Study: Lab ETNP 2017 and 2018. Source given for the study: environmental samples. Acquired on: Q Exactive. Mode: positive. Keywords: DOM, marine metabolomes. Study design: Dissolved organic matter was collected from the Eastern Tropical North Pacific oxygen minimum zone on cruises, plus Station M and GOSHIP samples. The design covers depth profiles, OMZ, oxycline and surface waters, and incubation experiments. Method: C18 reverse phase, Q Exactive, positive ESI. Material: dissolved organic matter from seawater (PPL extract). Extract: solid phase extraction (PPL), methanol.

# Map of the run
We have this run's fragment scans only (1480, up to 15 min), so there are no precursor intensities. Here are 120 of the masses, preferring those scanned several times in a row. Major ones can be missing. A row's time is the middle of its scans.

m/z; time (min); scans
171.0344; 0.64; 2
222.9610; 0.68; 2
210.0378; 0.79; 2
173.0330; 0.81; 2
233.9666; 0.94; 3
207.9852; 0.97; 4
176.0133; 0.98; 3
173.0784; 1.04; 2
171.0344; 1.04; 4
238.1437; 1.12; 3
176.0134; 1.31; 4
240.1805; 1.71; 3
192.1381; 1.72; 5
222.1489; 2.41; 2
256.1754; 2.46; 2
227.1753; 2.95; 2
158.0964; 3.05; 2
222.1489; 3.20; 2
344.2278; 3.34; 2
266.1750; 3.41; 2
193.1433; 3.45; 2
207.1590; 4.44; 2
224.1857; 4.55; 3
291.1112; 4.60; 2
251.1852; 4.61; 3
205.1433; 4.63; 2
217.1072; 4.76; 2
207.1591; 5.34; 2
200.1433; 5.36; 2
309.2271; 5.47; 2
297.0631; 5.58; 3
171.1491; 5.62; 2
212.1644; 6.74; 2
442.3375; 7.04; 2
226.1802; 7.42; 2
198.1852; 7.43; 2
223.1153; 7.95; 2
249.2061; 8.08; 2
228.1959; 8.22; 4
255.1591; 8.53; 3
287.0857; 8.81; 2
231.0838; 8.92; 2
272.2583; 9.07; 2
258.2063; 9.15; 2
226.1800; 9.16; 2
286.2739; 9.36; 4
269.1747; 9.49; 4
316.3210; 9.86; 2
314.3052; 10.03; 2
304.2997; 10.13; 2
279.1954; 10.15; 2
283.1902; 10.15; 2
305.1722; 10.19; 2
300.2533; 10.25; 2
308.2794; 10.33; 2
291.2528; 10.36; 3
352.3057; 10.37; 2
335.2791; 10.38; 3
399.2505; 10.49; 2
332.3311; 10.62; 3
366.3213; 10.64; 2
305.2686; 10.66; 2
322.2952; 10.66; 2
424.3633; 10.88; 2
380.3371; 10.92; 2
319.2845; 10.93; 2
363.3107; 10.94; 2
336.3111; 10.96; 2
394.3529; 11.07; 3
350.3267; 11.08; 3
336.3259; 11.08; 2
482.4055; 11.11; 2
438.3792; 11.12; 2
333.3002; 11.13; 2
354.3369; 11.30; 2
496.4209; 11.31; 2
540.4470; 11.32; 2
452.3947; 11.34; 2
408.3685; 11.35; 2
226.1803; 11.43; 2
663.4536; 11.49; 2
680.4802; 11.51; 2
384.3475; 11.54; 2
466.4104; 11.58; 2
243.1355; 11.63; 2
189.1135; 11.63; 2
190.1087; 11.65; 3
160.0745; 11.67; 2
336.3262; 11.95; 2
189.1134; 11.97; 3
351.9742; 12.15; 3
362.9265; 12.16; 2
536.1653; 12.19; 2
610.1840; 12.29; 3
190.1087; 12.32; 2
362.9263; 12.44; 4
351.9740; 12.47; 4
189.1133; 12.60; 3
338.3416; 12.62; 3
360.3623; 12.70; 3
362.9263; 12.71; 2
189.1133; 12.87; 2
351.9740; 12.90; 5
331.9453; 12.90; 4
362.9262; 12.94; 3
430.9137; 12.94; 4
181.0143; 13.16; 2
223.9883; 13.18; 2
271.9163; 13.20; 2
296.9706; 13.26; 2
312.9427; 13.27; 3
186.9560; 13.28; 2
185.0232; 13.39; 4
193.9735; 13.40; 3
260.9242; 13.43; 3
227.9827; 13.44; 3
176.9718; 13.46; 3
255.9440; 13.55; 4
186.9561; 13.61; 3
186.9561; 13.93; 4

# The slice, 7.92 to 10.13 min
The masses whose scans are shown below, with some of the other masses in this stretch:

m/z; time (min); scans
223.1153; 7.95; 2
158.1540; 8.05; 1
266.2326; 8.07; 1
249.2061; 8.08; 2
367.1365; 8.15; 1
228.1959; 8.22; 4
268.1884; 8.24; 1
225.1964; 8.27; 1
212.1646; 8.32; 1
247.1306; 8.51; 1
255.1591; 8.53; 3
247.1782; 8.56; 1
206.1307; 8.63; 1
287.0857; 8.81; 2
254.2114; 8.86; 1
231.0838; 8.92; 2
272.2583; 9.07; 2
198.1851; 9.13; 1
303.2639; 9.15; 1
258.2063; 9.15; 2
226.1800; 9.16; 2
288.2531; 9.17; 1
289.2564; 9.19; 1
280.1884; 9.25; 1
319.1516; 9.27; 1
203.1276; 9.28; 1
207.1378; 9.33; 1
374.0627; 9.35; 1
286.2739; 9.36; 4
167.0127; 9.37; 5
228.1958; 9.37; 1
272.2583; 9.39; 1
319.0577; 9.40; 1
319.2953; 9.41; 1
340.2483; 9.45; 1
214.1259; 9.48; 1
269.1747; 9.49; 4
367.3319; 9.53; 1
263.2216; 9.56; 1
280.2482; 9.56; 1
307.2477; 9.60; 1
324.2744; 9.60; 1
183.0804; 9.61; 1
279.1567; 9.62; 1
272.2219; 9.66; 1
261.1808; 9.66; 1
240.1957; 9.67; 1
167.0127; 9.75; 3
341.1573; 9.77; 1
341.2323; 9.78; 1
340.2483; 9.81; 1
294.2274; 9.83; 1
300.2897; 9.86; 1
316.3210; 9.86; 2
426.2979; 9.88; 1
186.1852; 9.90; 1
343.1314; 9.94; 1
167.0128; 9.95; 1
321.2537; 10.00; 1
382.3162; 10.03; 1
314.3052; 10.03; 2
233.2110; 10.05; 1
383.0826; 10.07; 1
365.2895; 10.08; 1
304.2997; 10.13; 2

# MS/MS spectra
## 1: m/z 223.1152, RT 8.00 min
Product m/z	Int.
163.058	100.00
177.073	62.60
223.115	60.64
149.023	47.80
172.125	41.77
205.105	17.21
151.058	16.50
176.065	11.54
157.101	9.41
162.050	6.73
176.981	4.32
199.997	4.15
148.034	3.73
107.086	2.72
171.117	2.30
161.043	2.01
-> C13H19OS+; most likely C13H18OS as [M+H]+. No structure assigned. (p = 0.91).
Peak assignments: 223.115 = C13H19OS+ (precursor); 205.105 = C13H17S+ loss of H2O; 177.073 = C11H13S+ loss of C2H6O; 176.065 = C11H12S+•; 172.125 = C13H16+•; 163.058 = C10H11S+ loss of C3H8O; 157.101 = C12H13+; 151.058 = C9H11S+ loss of C4H8O

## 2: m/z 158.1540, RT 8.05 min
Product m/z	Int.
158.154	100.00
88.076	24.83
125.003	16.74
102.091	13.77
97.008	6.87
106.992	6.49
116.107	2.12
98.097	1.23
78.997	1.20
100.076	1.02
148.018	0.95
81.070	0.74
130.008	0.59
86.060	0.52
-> C9H20NO+; most likely C9H19NO as [M+H]+. No structure assigned. (p = 0.95).
Peak assignments: 158.154 = C9H20NO+ (precursor); 116.107 = C6H14NO+ loss of C3H6; 102.091 = C5H12NO+ loss of C4H8; 100.076 = C5H10NO+ loss of C4H10; 98.097 = C6H12N+ loss of C3H8O; 88.076 = C4H10NO+ loss of C5H10

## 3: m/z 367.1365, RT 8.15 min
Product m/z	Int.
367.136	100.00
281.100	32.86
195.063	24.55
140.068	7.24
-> The ion is C16H24NaO8+. (p = 0.99).
Peak assignments: 367.136 = C16H24NaO8+ (precursor); 281.100 = C12H18NaO6+ loss of C4H6O2; 195.063 = C8H12NaO4+ loss of C8H12O4

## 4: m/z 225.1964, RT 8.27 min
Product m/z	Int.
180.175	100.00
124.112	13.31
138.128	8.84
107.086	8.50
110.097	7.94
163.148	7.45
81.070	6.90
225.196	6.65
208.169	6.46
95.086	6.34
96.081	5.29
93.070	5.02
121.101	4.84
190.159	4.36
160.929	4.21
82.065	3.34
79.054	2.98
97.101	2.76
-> C13H25N2O+; most likely C13H24N2O as [M+H]+. No structure assigned. (p = 0.72).
Peak assignments: 225.196 = C13H25N2O+ (precursor); 208.169 = C13H22NO+ loss of NH3; 190.159 = C13H20N+ loss of H2O + NH3; 180.175 = C12H22N+ loss of CH3NO; 163.148 = C12H19+ loss of CH6N2O; 138.128 = C9H16N+ loss of C4H9NO; 124.112 = C8H14N+ loss of C5H11NO; 121.101 = C9H13+ loss of C4H12N2O; 110.097 = C7H12N+ loss of C6H13NO; 107.086 = C8H11+ loss of C5H14N2O; 96.081 = C6H10N+ loss of C7H15NO; 95.086 = C7H11+ loss of C6H14N2O; 93.070 = C7H9+ loss of C6H16N2O; 81.070 = C6H9+ loss of C7H16N2O

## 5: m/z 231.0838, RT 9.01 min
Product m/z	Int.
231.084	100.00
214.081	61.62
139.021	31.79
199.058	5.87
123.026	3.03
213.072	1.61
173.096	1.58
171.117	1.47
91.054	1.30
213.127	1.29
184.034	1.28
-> The ion is C14H15OS+. (p = 0.99).
Peak assignments: 231.084 = C14H15OS+ (precursor); 214.081 = C14H14S+•; 199.058 = C13H11S+ loss of CH4O; 139.021 = C7H7OS+ loss of C7H8; 123.026 = C7H7S+ loss of C7H8O

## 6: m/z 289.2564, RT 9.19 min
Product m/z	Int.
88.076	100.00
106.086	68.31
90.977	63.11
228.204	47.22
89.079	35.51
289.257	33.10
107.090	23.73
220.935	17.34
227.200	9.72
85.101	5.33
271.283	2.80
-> Low-mass fragments fit 88.076 C4H10NO+, 85.101 C6H13+.

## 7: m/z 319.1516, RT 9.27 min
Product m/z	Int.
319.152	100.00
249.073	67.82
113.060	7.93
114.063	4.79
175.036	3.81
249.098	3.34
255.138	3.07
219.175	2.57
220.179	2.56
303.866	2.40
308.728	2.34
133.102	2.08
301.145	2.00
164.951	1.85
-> Best ion formula, uncertain: C16H24NaO5+. (p = 0.88).
Peak assignments: 319.152 = C16H24NaO5+ (precursor); 249.073 = C11H14NaO5+ loss of C5H10; 175.036 = C8H8NaO3+ loss of C8H16O2; 113.060 = C6H9O2+

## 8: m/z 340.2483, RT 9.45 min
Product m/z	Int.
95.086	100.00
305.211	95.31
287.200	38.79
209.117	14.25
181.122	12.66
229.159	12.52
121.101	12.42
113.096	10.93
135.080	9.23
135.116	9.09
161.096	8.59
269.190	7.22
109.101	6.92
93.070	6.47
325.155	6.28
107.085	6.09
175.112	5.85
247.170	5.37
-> The ion is C19H34NO4+. (p = 1.00).
Peak assignments: 305.211 = C19H29O3+ loss of H2O + NH3; 287.200 = C19H27O2+ loss of 2 H2O + NH3; 269.190 = C19H25O+; 247.170 = C16H23O2+; 229.159 = C16H21O+; 209.117 = C12H17O3+ loss of C7H17NO; 181.122 = C11H17O2+ loss of C8H17NO2; 175.112 = C12H15O+; 161.096 = C11H13O+; 135.116 = C10H15+; 135.080 = C9H11O+; 121.101 = C9H13+; 113.096 = C7H13O+; 109.101 = C8H13+; 107.085 = C8H11+; 95.086 = C7H11+; 93.070 = C7H9+

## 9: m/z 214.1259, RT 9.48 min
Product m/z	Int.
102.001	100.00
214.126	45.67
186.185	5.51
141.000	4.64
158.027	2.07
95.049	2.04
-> C11H19NOS, seen as [M+H]+; assigned to Octhilinone, CCCCCCCCn1sccc1=O. (p = 0.93).
Candidates for C11H19NOS [M+H]+, with the chance of each: Octhilinone, CCCCCCCCn1sccc1=O (0.93); not listed (0.07)
Peak assignments: 214.126 = C11H20NOS+ (precursor); 102.001 = C3H4NOS+ loss of C8H16

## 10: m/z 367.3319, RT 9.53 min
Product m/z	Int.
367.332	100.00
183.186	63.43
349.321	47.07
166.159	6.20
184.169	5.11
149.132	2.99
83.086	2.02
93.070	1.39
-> [M+H]+ of C22H42N2O2, probably 1,13-diazacyclotetracosane-2,14-dione, O=C1CCCCCCCCCCNC(=O)CCCCCCCCCCN1. (p = 0.77). Class: Lactams.
Candidates for C22H42N2O2 [M+H]+, with the chance of each: 1,13-diazacyclotetracosane-2,14-dione, O=C1CCCCCCCCCCNC(=O)CCCCCCCCCCN1 (0.77); not listed (0.23)
Peak assignments: 367.332 = C22H43N2O2+ (precursor); 349.321 = C22H41N2O+ loss of H2O; 184.169 = C11H22NO+ loss of C11H21NO; 183.186 = C11H23N2+ loss of C11H20O2; 166.159 = C11H20N+; 149.132 = C11H17+

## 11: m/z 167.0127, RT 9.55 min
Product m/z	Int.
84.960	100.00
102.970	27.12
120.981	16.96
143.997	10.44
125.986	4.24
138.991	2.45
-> Likely inorganic or metal-containing ion. (p = 0.80)

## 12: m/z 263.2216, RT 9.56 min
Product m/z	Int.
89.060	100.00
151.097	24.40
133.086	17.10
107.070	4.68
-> The ion is C14H31O4+. (p = 1.00). Class: Organooxygen compounds.
Peak assignments: 151.097 = C6H15O4+ loss of C8H16; 107.070 = C4H11O3+ loss of C10H20O

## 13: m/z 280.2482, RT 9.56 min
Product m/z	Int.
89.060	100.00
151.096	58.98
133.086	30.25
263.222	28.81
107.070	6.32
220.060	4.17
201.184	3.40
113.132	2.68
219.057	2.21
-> C14H34NO4+; most likely C14H30O4 as [M+NH4]+. No structure assigned. (p = 0.98). Class: Organooxygen compounds.
Candidates for C14H30O4 [M+NH4]+, with the chance of each: 2-[2-(2-octoxyethoxy)ethoxy]ethanol, CCCCCCCCOCCOCCOCCO (0.43); not listed (0.57)
Peak assignments: 263.222 = C14H31O4+ loss of NH3; 151.096 = C6H15O4+ loss of C8H19N; 107.070 = C4H11O3+ loss of C10H23NO

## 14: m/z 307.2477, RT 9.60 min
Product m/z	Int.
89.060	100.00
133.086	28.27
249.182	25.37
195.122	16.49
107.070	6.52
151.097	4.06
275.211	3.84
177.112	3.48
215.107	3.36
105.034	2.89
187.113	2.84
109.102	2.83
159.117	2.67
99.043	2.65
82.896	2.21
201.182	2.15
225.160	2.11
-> C16H35O5+; most likely C16H34O5 as [M+H]+. No structure assigned. (p = 0.99). Class: Organooxygen compounds.
Candidates for C16H34O5 [M+H]+, with the chance of each: CCCCCCCCOCCOCCOCCOCCO (0.39); not listed (0.61)
Peak assignments: 195.122 = C8H19O5+ loss of C8H16; 151.097 = C6H15O4+ loss of C10H20O; 133.086 = C6H13O3+ loss of C10H22O2; 107.070 = C4H11O3+; 89.060 = C4H9O2+

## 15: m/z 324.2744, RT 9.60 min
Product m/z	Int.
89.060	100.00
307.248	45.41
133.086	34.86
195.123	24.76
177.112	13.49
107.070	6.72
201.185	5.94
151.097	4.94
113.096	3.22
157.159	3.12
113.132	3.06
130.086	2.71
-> Appears at about the same time as scan 14, and the two masses fit one molecule, C16H34O5, as [M+H]+ there and [M+NH4]+ here. [M+NH4]+ of C16H34O5, probably CCCCCCCCOCCOCCOCCOCCO. (p = 0.71). Class: Organooxygen compounds.
Candidates for C16H34O5 [M+NH4]+, with the chance of each: CCCCCCCCOCCOCCOCCOCCO (0.71); not listed (0.29)
Peak assignments: 307.248 = C16H35O5+ loss of NH3; 195.123 = C8H19O5+ (piece *OCCOCCOCCOCCO); 177.112 = C8H17O4+ (piece *CCOCCOCCOCCO); 151.097 = C6H15O4+ (piece *OCCOCCOCCO); 133.086 = C6H13O3+ (piece *CCOCCOCCO); 107.070 = C4H11O3+ (piece *OCCOCCO); 89.060 = C4H9O2+ (piece *CCOCCO)

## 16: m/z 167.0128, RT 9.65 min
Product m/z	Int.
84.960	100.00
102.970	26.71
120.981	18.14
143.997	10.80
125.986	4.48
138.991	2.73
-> Likely inorganic or metal-containing ion. (p = 0.80)

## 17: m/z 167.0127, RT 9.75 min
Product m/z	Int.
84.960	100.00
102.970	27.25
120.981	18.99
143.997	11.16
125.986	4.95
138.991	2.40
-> Likely inorganic or metal-containing ion. (p = 0.80)

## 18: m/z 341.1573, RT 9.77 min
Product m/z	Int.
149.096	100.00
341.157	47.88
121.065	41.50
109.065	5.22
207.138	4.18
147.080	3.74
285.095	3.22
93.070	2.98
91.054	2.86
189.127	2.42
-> Best ion formula, uncertain: C15H26NaO7+. This ion alone may not settle the call. (p = 0.67).
Peak assignments: 341.157 = C15H26NaO7+ (precursor); 207.138 = C13H19O2+; 149.096 = C10H13O+; 121.065 = C8H9O+; 109.065 = C7H9O+

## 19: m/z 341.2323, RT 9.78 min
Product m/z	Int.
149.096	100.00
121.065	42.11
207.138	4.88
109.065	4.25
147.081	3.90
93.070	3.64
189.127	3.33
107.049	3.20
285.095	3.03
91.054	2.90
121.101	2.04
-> Best ion formula, uncertain: C19H33O5+. (p = 0.69).
Peak assignments: 207.138 = C13H19O2+ loss of C6H14O3; 149.096 = C10H13O+ loss of C9H20O4; 121.065 = C8H9O+; 109.065 = C7H9O+

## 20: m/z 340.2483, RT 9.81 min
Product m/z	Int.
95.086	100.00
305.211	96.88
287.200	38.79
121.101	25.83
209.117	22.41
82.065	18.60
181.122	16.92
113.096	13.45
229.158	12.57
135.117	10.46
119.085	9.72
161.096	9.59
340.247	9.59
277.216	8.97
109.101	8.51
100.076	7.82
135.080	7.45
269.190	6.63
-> The ion is C19H34NO4+. (p = 1.00).
Peak assignments: 340.247 = C19H34NO4+ (precursor); 305.211 = C19H29O3+ loss of H2O + NH3; 287.200 = C19H27O2+ loss of 2 H2O + NH3; 277.216 = C18H29O2+ loss of CH5NO2; 269.190 = C19H25O+; 229.158 = C16H21O+; 209.117 = C12H17O3+ loss of C7H17NO; 181.122 = C11H17O2+ loss of C8H17NO2; 161.096 = C11H13O+; 135.117 = C10H15+; 135.080 = C9H11O+; 121.101 = C9H13+; 119.085 = C9H11+; 113.096 = C7H13O+; 109.101 = C8H13+; 95.086 = C7H11+

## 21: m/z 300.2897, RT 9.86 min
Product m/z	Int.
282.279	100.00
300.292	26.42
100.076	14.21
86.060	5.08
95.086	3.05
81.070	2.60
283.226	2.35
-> Level 3: C18H37NO2 | [M+H]+ | SPB 18:1;O2 or isomer. Class: sphingoid base.
Peak assignments: 300.292 = C18H38NO2+ (precursor); 282.279 = C18H36NO+ loss of H2O; 95.086 = C7H11+; 81.070 = C6H9+

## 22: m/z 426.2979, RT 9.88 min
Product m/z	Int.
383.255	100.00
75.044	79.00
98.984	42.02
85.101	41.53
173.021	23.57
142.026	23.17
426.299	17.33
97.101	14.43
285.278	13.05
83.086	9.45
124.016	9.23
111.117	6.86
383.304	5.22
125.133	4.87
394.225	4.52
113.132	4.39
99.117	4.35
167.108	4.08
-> A weak lead: LPE O-15:0, C20H44NO6P, [M+H]+. (p = 0.65).
Peak assignments: 426.299 = C20H45NO6P+ (precursor); 383.255 = C18H40O6P+ loss of C2H5N; 285.278 = C18H37O2+ loss of C2H8NO4P; 173.021 = C3H10O6P+; 167.108 = C10H15O2+; 142.026 = C2H9NO4P+; 125.133 = C9H17+; 124.016 = C2H7NO3P+; 113.132 = C8H17+; 111.117 = C8H15+; 99.117 = C7H15+; 98.984 = H4O4P+; 97.101 = C7H13+; 85.101 = C6H13+; 83.086 = C6H11+; 75.044 = C3H7O2+

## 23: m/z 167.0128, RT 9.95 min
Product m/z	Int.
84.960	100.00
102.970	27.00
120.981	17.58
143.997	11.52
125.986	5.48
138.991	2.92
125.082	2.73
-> Likely inorganic or metal-containing ion. (p = 0.80)

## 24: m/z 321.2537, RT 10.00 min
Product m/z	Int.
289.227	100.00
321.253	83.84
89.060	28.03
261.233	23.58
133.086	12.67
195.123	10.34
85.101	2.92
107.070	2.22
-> C19H33N2O2+; most likely C19H32N2O2 as [M+H]+. No structure assigned. (p = 0.95).
Peak assignments: 321.253 = C19H33N2O2+ (precursor); 289.227 = C18H29N2O+ loss of CH4O; 261.233 = C17H29N2+ loss of C2H4O2

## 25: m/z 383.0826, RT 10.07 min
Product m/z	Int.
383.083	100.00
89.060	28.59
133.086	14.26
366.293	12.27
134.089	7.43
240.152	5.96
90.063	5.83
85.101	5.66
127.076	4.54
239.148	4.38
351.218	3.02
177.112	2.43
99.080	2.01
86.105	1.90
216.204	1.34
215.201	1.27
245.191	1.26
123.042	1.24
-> Low-mass fragments fit 133.086 C6H13O3+, 127.076 C7H11O2+, 99.080 C6H11O+, 89.060 C4H9O2+, 85.101 C6H13+. Often a marker: 133.086 (polyethylene glycol unit), 89.060 (polyethylene glycol unit); isomers are possible.

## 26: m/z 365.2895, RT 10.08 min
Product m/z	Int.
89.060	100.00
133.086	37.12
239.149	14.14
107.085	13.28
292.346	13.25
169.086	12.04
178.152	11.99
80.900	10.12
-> C19H41O6+; most likely C19H40O6 as [M+H]+. No structure assigned. (p = 0.94).
Candidates for C19H40O6 [M+H]+, with the chance of each: 3,6,9,12,15-Pentaoxatetracosan-1-ol, CCCCCCCCCOCCOCCOCCOCCOCCO (0.44); CCCCCC(C)CCOCCOCCOCCOCCOCCO (0.06); CCCCCCC(C)COCCOCCOCCOCCOCCO (0.04); CC(C)CCCCCCOCCOCCOCCOCCOCCO (0.04); CCC(C)CCCCCOCCOCCOCCOCCOCCO (0.03); not listed (0.39)
Peak assignments: 239.149 = C10H23O6+ loss of C9H18; 169.086 = C9H13O3+; 133.086 = C6H13O3+; 107.085 = C8H11+; 89.060 = C4H9O2+

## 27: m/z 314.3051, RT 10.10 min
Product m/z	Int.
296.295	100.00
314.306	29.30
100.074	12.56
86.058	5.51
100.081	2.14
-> C19H40NO2+; most likely C19H39NO2 as [M+H]+. No structure assigned. (p = 0.90).
Peak assignments: 314.306 = C19H40NO2+ (precursor); 296.295 = C19H38NO+ loss of H2O

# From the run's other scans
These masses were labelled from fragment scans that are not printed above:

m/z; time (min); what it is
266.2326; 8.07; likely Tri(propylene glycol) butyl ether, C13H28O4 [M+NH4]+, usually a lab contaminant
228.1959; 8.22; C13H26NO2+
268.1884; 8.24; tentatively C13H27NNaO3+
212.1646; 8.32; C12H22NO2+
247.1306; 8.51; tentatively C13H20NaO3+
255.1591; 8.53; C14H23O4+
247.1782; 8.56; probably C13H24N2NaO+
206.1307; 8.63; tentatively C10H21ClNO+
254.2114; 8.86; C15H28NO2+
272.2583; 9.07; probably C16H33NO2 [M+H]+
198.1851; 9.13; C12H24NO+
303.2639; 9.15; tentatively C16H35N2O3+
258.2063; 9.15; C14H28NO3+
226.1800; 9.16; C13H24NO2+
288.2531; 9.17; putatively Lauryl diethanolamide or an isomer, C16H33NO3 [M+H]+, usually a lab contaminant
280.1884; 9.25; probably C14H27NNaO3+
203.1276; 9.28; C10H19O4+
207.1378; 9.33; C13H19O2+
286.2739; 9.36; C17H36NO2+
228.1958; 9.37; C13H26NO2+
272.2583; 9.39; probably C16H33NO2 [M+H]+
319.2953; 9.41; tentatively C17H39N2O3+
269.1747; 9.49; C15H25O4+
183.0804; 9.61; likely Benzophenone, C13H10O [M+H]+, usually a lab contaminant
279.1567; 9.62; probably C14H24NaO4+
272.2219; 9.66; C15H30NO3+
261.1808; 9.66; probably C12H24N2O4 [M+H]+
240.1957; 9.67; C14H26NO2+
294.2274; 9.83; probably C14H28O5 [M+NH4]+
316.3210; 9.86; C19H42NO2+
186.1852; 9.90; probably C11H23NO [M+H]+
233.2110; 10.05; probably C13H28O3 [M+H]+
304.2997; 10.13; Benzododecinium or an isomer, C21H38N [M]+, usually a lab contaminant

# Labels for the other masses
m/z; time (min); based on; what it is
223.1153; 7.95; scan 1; probably C13H18OS [M+H]+
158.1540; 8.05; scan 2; probably C9H19NO [M+H]+
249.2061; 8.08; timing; probably [M+H]+ of the molecule that gives 266.2326 (likely Tri(propylene glycol) butyl ether), usually a lab contaminant
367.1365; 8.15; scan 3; C16H24NaO8+
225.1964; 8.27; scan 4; probably C13H24N2O [M+H]+
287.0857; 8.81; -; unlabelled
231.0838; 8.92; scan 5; C14H15OS+
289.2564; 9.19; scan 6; unlabelled
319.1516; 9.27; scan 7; tentatively C16H24NaO5+
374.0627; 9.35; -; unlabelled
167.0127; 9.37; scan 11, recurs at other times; probably an inorganic or metal-containing ion (perhaps background, or a peak's tail)
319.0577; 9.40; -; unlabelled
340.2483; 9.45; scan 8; C19H34NO4+
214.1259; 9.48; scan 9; Octhilinone, C11H19NOS [M+H]+, usually a lab contaminant
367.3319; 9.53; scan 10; likely 1,13-diazacyclotetracosane-2,14-dione, C22H42N2O2 [M+H]+, usually a lab contaminant
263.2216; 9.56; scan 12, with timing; probably [M+H]+ of the molecule that gives 280.2482 (C14H30O4)
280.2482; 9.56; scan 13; probably C14H30O4 [M+NH4]+
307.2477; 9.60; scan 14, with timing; probably [M+H]+ of the molecule that gives 324.2744 (likely CCCCCCCCOCCOCCOCCOCCO), usually a lab contaminant
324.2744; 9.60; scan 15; likely CCCCCCCCOCCOCCOCCOCCO, C16H34O5 [M+NH4]+, usually a lab contaminant
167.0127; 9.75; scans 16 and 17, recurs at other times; probably an inorganic or metal-containing ion (perhaps background, or a peak's tail)
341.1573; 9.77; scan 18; tentatively C15H26NaO7+
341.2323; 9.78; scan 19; tentatively C19H33O5+
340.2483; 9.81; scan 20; C19H34NO4+
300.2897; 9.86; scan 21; tentatively SPB 18:1;O2 or an isomer, C18H37NO2 [M+H]+
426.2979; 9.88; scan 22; tentatively LPE O-15:0, C20H44NO6P [M+H]+
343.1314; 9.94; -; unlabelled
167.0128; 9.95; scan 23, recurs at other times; probably an inorganic or metal-containing ion (perhaps background, or a peak's tail)
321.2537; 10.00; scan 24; probably C19H32N2O2 [M+H]+
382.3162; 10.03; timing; probably [M+NH4]+ of the molecule that gives 365.2895 (C19H40O6)
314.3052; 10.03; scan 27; probably C19H39NO2 [M+H]+
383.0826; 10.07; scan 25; unlabelled
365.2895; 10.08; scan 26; probably C19H40O6 [M+H]+

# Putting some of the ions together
- At 8.07 min, 2 masses probably come from one molecule, likely Tri(propylene glycol) butyl ether (C13H28O4), usually a lab contaminant: 266.2326 [M+NH4]+ and 249.2061 [M+H]+.
- At 9.56 min, 2 masses probably come from one molecule, C14H30O4: 280.2482 [M+NH4]+ and 263.2216 [M+H]+.
- At 9.60 min, 2 masses probably come from one molecule, likely CCCCCCCCOCCOCCOCCOCCO (C16H34O5), usually a lab contaminant: 324.2744 [M+NH4]+ and 307.2477 [M+H]+.
- At 10.08 min, 2 masses probably come from one molecule, C19H40O6: 365.2895 [M+H]+ and 382.3162 [M+NH4]+.